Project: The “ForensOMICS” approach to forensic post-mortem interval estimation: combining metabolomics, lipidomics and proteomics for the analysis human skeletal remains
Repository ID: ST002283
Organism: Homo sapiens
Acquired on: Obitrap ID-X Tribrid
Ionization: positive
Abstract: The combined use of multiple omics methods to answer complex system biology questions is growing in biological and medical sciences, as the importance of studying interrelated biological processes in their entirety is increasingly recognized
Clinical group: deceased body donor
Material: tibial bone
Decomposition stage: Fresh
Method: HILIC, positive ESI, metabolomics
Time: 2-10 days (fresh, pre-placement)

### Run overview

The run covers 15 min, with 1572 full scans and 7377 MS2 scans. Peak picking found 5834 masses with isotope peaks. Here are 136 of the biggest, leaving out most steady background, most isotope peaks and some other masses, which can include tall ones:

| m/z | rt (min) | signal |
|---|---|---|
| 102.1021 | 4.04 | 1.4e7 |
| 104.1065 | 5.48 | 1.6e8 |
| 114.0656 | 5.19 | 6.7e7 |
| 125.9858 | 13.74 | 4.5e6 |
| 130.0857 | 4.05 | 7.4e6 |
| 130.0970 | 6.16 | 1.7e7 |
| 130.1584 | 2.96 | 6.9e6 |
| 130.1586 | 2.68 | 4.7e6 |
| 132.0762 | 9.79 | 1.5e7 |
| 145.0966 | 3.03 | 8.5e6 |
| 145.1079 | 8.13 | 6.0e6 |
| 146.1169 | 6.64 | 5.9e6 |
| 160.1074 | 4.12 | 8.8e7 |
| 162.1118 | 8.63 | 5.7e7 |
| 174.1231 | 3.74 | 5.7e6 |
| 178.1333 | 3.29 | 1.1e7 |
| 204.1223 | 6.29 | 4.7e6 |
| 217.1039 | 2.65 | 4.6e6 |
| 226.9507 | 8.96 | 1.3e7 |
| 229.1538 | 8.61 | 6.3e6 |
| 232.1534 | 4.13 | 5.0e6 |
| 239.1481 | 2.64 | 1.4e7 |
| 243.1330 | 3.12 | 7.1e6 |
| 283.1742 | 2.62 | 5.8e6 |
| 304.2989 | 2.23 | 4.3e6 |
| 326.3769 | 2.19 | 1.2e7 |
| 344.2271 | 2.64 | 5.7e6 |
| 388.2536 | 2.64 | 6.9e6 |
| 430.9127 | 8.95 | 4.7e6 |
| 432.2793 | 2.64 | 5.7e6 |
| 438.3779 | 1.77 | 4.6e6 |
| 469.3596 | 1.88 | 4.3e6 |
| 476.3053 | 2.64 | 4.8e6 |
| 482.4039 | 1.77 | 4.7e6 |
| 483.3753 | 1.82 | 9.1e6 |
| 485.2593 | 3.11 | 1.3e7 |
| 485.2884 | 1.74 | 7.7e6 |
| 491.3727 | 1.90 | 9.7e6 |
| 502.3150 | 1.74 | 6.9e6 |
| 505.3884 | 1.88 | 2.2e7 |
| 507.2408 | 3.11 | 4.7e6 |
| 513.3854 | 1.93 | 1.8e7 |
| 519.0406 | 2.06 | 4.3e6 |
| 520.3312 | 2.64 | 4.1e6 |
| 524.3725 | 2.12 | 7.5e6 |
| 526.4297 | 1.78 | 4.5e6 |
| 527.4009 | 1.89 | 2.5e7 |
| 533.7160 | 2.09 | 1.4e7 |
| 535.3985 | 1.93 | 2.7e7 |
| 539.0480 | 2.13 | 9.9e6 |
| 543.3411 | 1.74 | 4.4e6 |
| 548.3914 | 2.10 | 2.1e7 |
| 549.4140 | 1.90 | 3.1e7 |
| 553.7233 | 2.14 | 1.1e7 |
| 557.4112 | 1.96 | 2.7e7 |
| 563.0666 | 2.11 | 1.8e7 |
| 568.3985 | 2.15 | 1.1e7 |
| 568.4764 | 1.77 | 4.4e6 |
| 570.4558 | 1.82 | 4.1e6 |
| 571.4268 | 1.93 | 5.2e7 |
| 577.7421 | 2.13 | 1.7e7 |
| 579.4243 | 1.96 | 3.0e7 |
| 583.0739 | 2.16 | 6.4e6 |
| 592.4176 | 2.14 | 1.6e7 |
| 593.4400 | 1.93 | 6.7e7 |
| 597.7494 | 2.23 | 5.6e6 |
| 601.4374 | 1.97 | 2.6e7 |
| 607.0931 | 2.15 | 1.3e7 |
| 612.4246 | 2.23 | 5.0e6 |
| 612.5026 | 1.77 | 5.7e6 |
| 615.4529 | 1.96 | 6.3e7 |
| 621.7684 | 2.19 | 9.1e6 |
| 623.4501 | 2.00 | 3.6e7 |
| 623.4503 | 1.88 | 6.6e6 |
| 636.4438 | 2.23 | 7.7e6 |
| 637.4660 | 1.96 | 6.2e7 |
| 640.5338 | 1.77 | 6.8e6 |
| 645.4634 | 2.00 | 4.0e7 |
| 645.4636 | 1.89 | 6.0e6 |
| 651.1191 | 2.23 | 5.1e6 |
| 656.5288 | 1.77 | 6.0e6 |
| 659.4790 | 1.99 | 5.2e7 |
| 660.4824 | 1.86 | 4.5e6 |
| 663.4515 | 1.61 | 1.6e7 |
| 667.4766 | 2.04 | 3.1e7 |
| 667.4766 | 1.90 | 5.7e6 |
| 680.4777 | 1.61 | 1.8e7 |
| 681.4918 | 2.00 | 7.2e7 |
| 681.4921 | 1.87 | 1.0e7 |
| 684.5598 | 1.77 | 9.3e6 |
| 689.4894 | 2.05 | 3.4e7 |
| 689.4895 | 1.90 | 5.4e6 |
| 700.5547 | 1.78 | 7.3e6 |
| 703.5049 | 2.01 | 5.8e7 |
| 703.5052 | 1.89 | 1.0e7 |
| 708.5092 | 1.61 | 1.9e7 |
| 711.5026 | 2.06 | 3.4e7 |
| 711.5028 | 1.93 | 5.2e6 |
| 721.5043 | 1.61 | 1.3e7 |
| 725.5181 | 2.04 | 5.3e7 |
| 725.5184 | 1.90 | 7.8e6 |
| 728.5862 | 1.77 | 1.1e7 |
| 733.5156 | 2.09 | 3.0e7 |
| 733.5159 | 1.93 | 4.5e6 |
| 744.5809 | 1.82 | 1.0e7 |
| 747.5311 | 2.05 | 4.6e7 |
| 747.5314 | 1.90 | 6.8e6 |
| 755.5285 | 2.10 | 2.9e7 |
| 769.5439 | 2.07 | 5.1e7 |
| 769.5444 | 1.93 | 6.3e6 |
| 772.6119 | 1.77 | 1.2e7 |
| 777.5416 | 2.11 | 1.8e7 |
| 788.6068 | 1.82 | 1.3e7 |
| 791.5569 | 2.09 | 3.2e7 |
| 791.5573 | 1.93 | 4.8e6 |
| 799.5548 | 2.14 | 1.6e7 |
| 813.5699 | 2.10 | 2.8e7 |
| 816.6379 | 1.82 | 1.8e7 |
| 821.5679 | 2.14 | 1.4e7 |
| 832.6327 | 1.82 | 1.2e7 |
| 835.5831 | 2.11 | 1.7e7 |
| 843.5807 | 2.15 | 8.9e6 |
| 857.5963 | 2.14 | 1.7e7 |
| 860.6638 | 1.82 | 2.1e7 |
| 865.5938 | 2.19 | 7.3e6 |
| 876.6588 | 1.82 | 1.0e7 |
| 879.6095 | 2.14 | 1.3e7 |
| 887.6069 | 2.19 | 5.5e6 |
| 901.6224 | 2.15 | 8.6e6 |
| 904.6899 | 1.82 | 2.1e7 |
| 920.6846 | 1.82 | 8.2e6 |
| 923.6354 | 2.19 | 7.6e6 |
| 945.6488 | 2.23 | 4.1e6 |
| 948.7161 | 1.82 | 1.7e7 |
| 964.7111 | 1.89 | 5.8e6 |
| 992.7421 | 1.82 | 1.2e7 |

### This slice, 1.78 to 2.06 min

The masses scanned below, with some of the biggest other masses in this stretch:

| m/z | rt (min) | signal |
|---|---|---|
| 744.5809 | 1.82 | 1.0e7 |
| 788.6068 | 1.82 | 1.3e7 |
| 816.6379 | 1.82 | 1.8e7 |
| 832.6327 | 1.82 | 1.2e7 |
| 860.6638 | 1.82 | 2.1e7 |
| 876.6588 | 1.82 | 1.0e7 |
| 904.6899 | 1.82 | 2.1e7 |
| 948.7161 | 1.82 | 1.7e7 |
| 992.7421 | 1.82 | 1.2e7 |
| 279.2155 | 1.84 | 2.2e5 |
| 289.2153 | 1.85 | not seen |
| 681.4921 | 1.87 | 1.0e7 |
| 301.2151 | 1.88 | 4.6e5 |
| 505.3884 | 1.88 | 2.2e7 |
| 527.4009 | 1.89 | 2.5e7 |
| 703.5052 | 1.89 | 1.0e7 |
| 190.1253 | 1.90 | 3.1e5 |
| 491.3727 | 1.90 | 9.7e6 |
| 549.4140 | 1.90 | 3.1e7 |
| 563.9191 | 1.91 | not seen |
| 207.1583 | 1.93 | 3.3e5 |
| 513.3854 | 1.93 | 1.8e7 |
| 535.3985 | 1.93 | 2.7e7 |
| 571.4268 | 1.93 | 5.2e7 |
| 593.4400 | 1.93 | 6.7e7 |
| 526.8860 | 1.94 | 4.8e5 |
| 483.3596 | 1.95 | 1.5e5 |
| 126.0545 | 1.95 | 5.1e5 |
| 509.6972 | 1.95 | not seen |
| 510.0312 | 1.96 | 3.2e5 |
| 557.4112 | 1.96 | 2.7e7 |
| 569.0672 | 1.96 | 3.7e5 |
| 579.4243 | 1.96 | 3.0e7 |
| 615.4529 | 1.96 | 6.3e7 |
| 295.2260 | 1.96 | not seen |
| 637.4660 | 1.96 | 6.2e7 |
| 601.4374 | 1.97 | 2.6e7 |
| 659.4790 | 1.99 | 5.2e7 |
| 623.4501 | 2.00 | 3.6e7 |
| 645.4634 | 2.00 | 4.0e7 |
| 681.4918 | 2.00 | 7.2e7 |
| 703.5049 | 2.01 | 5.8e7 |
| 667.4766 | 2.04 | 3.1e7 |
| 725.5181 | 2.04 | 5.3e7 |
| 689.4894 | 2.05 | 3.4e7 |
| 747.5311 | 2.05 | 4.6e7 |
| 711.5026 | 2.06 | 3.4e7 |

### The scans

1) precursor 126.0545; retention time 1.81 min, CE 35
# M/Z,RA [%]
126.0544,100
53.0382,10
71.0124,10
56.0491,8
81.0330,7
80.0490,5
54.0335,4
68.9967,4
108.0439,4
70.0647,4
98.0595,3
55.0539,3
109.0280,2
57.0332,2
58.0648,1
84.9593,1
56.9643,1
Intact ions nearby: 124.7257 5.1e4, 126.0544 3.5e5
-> Ion formula C6H8NO2+; adduct and structure open. (p = 1.00).
Peak assignments: 126.0544: C6H8NO2+ (precursor); 109.0280: C6H5O2+ (NH3 lost); 108.0439: C6H6NO+ (H2O lost); 98.0595: C5H8NO+ (CO lost); 81.0330: C5H5O+ (CH3NO lost); 80.0490: C5H6N+ (CH2O2 lost); 71.0124: C3H3O2+ (C3H5N lost); 70.0647: C4H8N+ (C2O2 lost); 68.9967: C3HO2+ (C3H7N lost); 57.0332: C3H5O+ (C3H3NO lost); 56.0491: C3H6N+ (C3H2O2 lost); 55.0539: C4H7+ (C2HNO2 lost); 54.0335: C3H4N+ (C3H4O2 lost); 53.0382: C4H5+ (C2H3NO2 lost)

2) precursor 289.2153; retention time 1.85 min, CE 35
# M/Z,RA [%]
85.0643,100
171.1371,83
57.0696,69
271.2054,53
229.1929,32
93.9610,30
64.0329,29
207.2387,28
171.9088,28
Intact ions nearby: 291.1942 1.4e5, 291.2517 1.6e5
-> Ion formula C19H29O2+; adduct and structure open. (p = 0.99).
Peak assignments: 171.1371: C10H19O2+; 85.0643: C5H9O+; 57.0696: C4H9+

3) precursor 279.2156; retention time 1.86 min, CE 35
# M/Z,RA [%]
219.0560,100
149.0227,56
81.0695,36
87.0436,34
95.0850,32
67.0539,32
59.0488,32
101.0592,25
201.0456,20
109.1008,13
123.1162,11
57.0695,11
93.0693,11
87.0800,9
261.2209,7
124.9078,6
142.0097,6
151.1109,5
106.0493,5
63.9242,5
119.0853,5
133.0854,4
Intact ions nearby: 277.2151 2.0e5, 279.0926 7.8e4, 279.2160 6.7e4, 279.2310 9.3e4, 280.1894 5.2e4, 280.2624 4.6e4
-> Tentative composition C14H31O5+. This spectrum alone may not be enough to confirm it. (p = 0.69) The spectrum may be mixed.
Peak assignments: 151.1109: C10H15O+; 133.0854: C6H13O3+; 123.1162: C9H15+; 119.0853: C9H11+; 109.1008: C8H13+; 101.0592: C5H9O2+; 95.0850: C7H11+; 93.0693: C7H9+; 87.0800: C5H11O+; 87.0436: C4H7O2+; 81.0695: C6H9+; 67.0539: C5H7+; 59.0488: C3H7O+; 57.0695: C4H9+

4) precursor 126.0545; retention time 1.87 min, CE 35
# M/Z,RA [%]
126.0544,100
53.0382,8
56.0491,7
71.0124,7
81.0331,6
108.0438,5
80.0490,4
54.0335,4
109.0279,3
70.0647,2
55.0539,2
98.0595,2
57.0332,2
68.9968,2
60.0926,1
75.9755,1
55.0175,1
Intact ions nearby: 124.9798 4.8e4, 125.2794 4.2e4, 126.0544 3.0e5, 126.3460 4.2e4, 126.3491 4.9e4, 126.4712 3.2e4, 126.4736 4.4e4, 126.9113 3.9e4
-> C6H8NO2+; most likely C6H7NO2 as [M+H]+. No structure assigned. (p = 0.99).
Peak assignments: 126.0544: C6H8NO2+ (precursor); 109.0279: C6H5O2+ (NH3 lost); 108.0438: C6H6NO+ (H2O lost); 98.0595: C5H8NO+ (CO lost); 81.0331: C5H5O+ (CH3NO lost); 80.0490: C5H6N+ (CH2O2 lost); 71.0124: C3H3O2+ (C3H5N lost); 70.0647: C4H8N+ (C2O2 lost); 68.9968: C3HO2+ (C3H7N lost); 57.0332: C3H5O+ (C3H3NO lost); 56.0491: C3H6N+ (C3H2O2 lost); 55.0539: C4H7+ (C2HNO2 lost); 55.0175: C3H3O+ (C3H5NO lost); 54.0335: C3H4N+ (C3H4O2 lost); 53.0382: C4H5+ (C2H3NO2 lost)
Chance of each structure for C6H7NO2 [M+H]+: 0.06 2-methyl-4H-1,4-oxazepin-5-one, CC1=CNC(=O)C=CO1; 0.04 Cc1occc(=O)c1N (in silico); 0.03 Cc1c(N)occc1=O (in silico); 0.87 none of these

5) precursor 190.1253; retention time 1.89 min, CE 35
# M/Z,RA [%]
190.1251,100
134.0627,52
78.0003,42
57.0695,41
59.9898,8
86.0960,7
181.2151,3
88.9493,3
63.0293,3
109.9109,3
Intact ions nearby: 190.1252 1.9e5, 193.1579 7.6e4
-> C9H20NOS+; most likely C9H19NOS as [M+H]+. No structure assigned. (p = 0.85).
Peak assignments: 190.1251: C9H20NOS+ (precursor); 134.0627: C5H12NOS+ (C4H8 lost); 86.0960: C5H12N+; 78.0003: CH4NOS+; 59.9898: CH2NS+; 57.0695: C4H9+

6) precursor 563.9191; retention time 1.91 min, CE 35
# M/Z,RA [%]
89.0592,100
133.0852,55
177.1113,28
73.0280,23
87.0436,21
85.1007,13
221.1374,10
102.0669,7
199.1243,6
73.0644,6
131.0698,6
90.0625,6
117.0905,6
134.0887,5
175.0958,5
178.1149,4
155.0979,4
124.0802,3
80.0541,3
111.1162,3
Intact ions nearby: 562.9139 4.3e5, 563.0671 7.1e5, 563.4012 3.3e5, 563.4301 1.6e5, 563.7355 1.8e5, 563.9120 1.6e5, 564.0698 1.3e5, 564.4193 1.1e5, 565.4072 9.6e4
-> No confident match or formula.

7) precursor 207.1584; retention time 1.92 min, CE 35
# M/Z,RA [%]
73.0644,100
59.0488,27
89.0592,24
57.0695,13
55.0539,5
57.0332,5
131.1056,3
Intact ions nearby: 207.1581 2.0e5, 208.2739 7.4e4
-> C10H23O4+; most likely C10H22O4 as [M+H]+. No structure assigned. (p = 0.98).
Peak assignments: 89.0592: C4H9O2+; 73.0644: C4H9O+; 59.0488: C3H7O+; 57.0695: C4H9+; 57.0332: C3H5O+; 55.0539: C4H7+
Chance of each structure for C10H22O4 [M+H]+: 0.23 COCC(C)OCC(C)OCC(C)O; 0.05 3-[3-(3-methoxypropoxy)propoxy]propan-1-ol, COCCCOCCCOCCCO; 0.03 1-[1-(2-methoxypropoxy)propan-2-yloxy]propan-2-ol, COC(C)COCC(C)OCC(C)O; 0.69 none of these

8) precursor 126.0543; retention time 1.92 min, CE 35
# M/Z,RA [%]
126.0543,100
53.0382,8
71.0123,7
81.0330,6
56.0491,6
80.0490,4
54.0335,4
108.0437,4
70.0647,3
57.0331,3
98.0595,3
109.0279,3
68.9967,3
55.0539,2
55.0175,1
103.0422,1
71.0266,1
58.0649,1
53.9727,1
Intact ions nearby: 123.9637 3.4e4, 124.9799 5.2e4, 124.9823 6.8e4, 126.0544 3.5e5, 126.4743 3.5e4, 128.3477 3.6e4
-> C6H8NO2+; most likely C6H7NO2 as [M+H]+. No structure assigned. (p = 0.99).
Peak assignments: 126.0543: C6H8NO2+ (precursor); 109.0279: C6H5O2+ (NH3 lost); 108.0437: C6H6NO+ (H2O lost); 98.0595: C5H8NO+ (CO lost); 81.0330: C5H5O+ (CH3NO lost); 80.0490: C5H6N+ (CH2O2 lost); 71.0123: C3H3O2+ (C3H5N lost); 70.0647: C4H8N+ (C2O2 lost); 68.9967: C3HO2+ (C3H7N lost); 57.0331: C3H5O+ (C3H3NO lost); 56.0491: C3H6N+ (C3H2O2 lost); 55.0539: C4H7+ (C2HNO2 lost); 55.0175: C3H3O+ (C3H5NO lost); 54.0335: C3H4N+ (C3H4O2 lost); 53.0382: C4H5+ (C2H3NO2 lost)
Chance of each structure for C6H7NO2 [M+H]+: 0.06 2-methyl-4H-1,4-oxazepin-5-one, CC1=CNC(=O)C=CO1; 0.04 Cc1occc(=O)c1N (in silico); 0.03 Cc1c(N)occc1=O (in silico); 0.87 none of these

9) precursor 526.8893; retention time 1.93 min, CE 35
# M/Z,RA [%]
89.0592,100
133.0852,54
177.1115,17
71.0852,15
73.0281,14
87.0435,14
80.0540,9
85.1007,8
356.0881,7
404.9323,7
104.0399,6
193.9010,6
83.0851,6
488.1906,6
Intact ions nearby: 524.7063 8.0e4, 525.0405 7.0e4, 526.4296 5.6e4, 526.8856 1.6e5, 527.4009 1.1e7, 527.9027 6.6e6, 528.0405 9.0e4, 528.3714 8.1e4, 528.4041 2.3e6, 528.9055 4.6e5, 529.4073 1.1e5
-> No confident match or formula. The spectrum may be mixed.

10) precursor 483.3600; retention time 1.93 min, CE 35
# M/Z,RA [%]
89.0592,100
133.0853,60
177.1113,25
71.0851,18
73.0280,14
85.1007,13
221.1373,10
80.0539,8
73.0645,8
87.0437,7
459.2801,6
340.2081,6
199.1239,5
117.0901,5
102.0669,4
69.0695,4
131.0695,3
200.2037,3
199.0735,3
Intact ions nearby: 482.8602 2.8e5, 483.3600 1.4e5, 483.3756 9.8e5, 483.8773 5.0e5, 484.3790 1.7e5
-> No confident match or formula. The spectrum may be mixed.

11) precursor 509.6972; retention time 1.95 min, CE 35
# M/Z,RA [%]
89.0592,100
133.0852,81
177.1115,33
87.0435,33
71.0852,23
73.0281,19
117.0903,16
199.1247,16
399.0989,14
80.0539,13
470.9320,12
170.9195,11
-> No annotation.

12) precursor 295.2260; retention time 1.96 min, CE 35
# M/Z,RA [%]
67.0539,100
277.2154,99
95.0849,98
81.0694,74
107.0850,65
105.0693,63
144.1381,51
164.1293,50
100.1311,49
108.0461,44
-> Ion formula C18H31O3+; adduct and structure open. (p = 1.00).
Peak assignments: 277.2154: C18H29O2+ (H2O lost); 107.0850: C8H11+; 105.0693: C8H9+; 95.0849: C7H11+; 81.0694: C6H9+; 67.0539: C5H7+

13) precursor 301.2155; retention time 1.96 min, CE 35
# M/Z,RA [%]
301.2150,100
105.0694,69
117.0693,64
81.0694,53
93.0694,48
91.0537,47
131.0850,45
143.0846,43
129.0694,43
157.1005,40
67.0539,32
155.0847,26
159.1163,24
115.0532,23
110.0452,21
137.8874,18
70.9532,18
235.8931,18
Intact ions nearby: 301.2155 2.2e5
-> Ion formula C20H29O2+; adduct and structure open. (p = 0.98).
Peak assignments: 301.2150: C20H29O2+ (precursor); 159.1163: C12H15+; 157.1005: C12H13+; 155.0847: C12H11+; 143.0846: C11H11+; 131.0850: C10H11+; 129.0694: C10H9+; 117.0693: C9H9+; 115.0532: C9H7+; 105.0694: C8H9+; 93.0694: C7H9+; 91.0537: C7H7+; 81.0694: C6H9+; 67.0539: C5H7+

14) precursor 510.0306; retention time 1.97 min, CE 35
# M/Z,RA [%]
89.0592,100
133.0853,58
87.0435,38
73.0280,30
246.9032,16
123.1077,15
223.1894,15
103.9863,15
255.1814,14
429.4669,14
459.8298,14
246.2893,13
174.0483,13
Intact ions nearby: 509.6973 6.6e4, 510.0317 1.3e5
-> No confident match or formula.

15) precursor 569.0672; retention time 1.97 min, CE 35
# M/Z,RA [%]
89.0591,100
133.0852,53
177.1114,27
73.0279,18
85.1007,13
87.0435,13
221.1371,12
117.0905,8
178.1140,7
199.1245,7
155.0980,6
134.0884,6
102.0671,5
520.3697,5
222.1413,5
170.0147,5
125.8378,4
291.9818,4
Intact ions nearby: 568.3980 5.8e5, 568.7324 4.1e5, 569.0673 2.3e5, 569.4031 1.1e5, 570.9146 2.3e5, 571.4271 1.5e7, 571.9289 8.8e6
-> Unassigned. The spectrum may be mixed.

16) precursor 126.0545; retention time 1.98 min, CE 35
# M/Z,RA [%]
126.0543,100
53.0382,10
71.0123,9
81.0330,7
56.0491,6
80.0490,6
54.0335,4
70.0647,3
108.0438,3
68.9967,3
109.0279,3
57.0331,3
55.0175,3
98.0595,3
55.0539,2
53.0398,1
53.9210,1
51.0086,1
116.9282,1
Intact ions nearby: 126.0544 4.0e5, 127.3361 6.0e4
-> C6H8NO2+; most likely C6H7NO2 as [M+H]+. No structure assigned. (p = 0.99).
Peak assignments: 126.0543: C6H8NO2+ (precursor); 109.0279: C6H5O2+ (NH3 lost); 108.0438: C6H6NO+ (H2O lost); 98.0595: C5H8NO+ (CO lost); 81.0330: C5H5O+ (CH3NO lost); 80.0490: C5H6N+ (CH2O2 lost); 71.0123: C3H3O2+ (C3H5N lost); 70.0647: C4H8N+ (C2O2 lost); 68.9967: C3HO2+ (C3H7N lost); 57.0331: C3H5O+ (C3H3NO lost); 56.0491: C3H6N+ (C3H2O2 lost); 55.0539: C4H7+ (C2HNO2 lost); 55.0175: C3H3O+ (C3H5NO lost); 54.0335: C3H4N+ (C3H4O2 lost); 53.0382: C4H5+ (C2H3NO2 lost)
Chance of each structure for C6H7NO2 [M+H]+: 0.06 2-methyl-4H-1,4-oxazepin-5-one, CC1=CNC(=O)C=CO1; 0.04 Cc1occc(=O)c1N (in silico); 0.03 Cc1c(N)occc1=O (in silico); 0.87 none of these

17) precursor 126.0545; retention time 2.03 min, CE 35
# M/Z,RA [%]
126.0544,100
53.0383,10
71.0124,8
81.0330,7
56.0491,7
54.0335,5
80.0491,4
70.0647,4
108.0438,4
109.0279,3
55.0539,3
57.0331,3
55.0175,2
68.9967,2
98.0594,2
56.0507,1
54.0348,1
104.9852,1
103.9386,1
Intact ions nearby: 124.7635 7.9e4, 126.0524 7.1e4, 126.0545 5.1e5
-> C6H8NO2+; most likely C6H7NO2 as [M+H]+. No structure assigned. (p = 0.99).
Peak assignments: 126.0544: C6H8NO2+ (precursor); 109.0279: C6H5O2+ (NH3 lost); 108.0438: C6H6NO+ (H2O lost); 98.0594: C5H8NO+ (CO lost); 81.0330: C5H5O+ (CH3NO lost); 80.0491: C5H6N+ (CH2O2 lost); 71.0124: C3H3O2+ (C3H5N lost); 70.0647: C4H8N+ (C2O2 lost); 68.9967: C3HO2+ (C3H7N lost); 57.0331: C3H5O+ (C3H3NO lost); 56.0491: C3H6N+ (C3H2O2 lost); 55.0539: C4H7+ (C2HNO2 lost); 55.0175: C3H3O+ (C3H5NO lost); 54.0335: C3H4N+ (C3H4O2 lost); 53.0383: C4H5+ (C2H3NO2 lost)
Chance of each structure for C6H7NO2 [M+H]+: 0.06 2-methyl-4H-1,4-oxazepin-5-one, CC1=CNC(=O)C=CO1; 0.04 Cc1occc(=O)c1N (in silico); 0.03 Cc1c(N)occc1=O (in silico); 0.87 none of these

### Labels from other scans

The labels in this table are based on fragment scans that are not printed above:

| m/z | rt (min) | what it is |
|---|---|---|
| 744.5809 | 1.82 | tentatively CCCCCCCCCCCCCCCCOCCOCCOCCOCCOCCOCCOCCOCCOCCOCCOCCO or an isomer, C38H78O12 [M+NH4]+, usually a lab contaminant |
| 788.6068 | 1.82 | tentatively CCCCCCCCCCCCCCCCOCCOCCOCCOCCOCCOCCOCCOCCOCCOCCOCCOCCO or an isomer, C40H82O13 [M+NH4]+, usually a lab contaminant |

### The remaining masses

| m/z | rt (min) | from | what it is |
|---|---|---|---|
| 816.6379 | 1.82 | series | probably an ethoxylated polymer, one of a series 44.026 Da apart in neutral mass |
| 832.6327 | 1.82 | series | probably an ethoxylated polymer, one of a series 44.026 Da apart in neutral mass |
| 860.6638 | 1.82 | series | probably an ethoxylated polymer, one of a series 44.026 Da apart in neutral mass |
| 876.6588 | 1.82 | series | probably an ethoxylated polymer, one of a series 44.026 Da apart in neutral mass |
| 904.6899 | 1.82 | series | probably an ethoxylated polymer, one of a series 44.026 Da apart in neutral mass |
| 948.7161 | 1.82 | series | probably an ethoxylated polymer, one of a series 44.026 Da apart in neutral mass |
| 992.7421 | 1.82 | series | probably an ethoxylated polymer, one of a series 44.026 Da apart in neutral mass |
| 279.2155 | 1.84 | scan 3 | tentatively C14H31O5+ (the spectrum may be mixed) |
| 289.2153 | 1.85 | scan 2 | C19H29O2+ (not in the survey scan, so doubtful) |
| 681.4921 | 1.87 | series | probably an ethoxylated polymer, one of a series 44.026 Da apart in neutral mass |
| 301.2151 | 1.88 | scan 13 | C20H29O2+ |
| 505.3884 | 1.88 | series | probably an ethoxylated polymer, one of a series 44.026 Da apart in neutral mass |
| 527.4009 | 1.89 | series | probably an ethoxylated polymer, one of a series 44.026 Da apart in neutral mass |
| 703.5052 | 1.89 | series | probably an ethoxylated polymer, one of a series 44.026 Da apart in neutral mass |
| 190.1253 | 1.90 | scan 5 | probably C9H19NOS [M+H]+ |
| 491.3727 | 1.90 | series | probably an ethoxylated polymer, one of a series 44.026 Da apart in neutral mass |
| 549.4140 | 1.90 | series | probably an ethoxylated polymer, one of a series 44.026 Da apart in neutral mass |
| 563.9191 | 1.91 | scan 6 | unknown |
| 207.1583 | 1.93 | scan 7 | probably C10H22O4 [M+H]+ |
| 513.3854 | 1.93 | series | probably an ethoxylated polymer, one of a series 44.026 Da apart in neutral mass |
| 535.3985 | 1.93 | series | probably an ethoxylated polymer, one of a series 44.026 Da apart in neutral mass |
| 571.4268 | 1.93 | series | probably an ethoxylated polymer, one of a series 44.026 Da apart in neutral mass |
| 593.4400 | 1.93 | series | probably an ethoxylated polymer, one of a series 44.026 Da apart in neutral mass |
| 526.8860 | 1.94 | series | probably an ethoxylated polymer, one of a series 44.026 Da apart in neutral mass |
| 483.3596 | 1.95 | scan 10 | unknown |
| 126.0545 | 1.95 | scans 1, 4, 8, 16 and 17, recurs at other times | probably C6H7NO2 [M+H]+ (perhaps background, or a peak's tail) |
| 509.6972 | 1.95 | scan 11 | unknown |
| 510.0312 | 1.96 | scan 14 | unknown |
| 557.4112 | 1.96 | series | probably an ethoxylated polymer, one of a series 44.026 Da apart in neutral mass |
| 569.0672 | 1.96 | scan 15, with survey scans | probably an isotope peak of 568.7327 |
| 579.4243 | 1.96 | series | probably an ethoxylated polymer, one of a series 44.026 Da apart in neutral mass |
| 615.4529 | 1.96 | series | probably an ethoxylated polymer, one of a series 44.026 Da apart in neutral mass |
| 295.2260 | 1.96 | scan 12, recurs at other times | C18H31O3+ (not in the survey scan, so doubtful) (perhaps background, or a peak's tail) |
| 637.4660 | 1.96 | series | probably an ethoxylated polymer, one of a series 44.026 Da apart in neutral mass |
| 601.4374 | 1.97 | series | probably an ethoxylated polymer, one of a series 44.026 Da apart in neutral mass |
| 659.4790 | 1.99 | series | probably an ethoxylated polymer, one of a series 44.026 Da apart in neutral mass |
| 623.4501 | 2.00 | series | probably an ethoxylated polymer, one of a series 44.026 Da apart in neutral mass |
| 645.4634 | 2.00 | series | probably an ethoxylated polymer, one of a series 44.026 Da apart in neutral mass |
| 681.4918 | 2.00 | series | probably an ethoxylated polymer, one of a series 44.026 Da apart in neutral mass |
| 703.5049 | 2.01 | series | probably an ethoxylated polymer, one of a series 44.026 Da apart in neutral mass |
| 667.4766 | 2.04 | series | probably an ethoxylated polymer, one of a series 44.026 Da apart in neutral mass |
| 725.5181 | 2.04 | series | probably an ethoxylated polymer, one of a series 44.026 Da apart in neutral mass |
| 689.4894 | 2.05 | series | probably an ethoxylated polymer, one of a series 44.026 Da apart in neutral mass |
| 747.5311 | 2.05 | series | probably an ethoxylated polymer, one of a series 44.026 Da apart in neutral mass |
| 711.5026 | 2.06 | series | probably an ethoxylated polymer, one of a series 44.026 Da apart in neutral mass |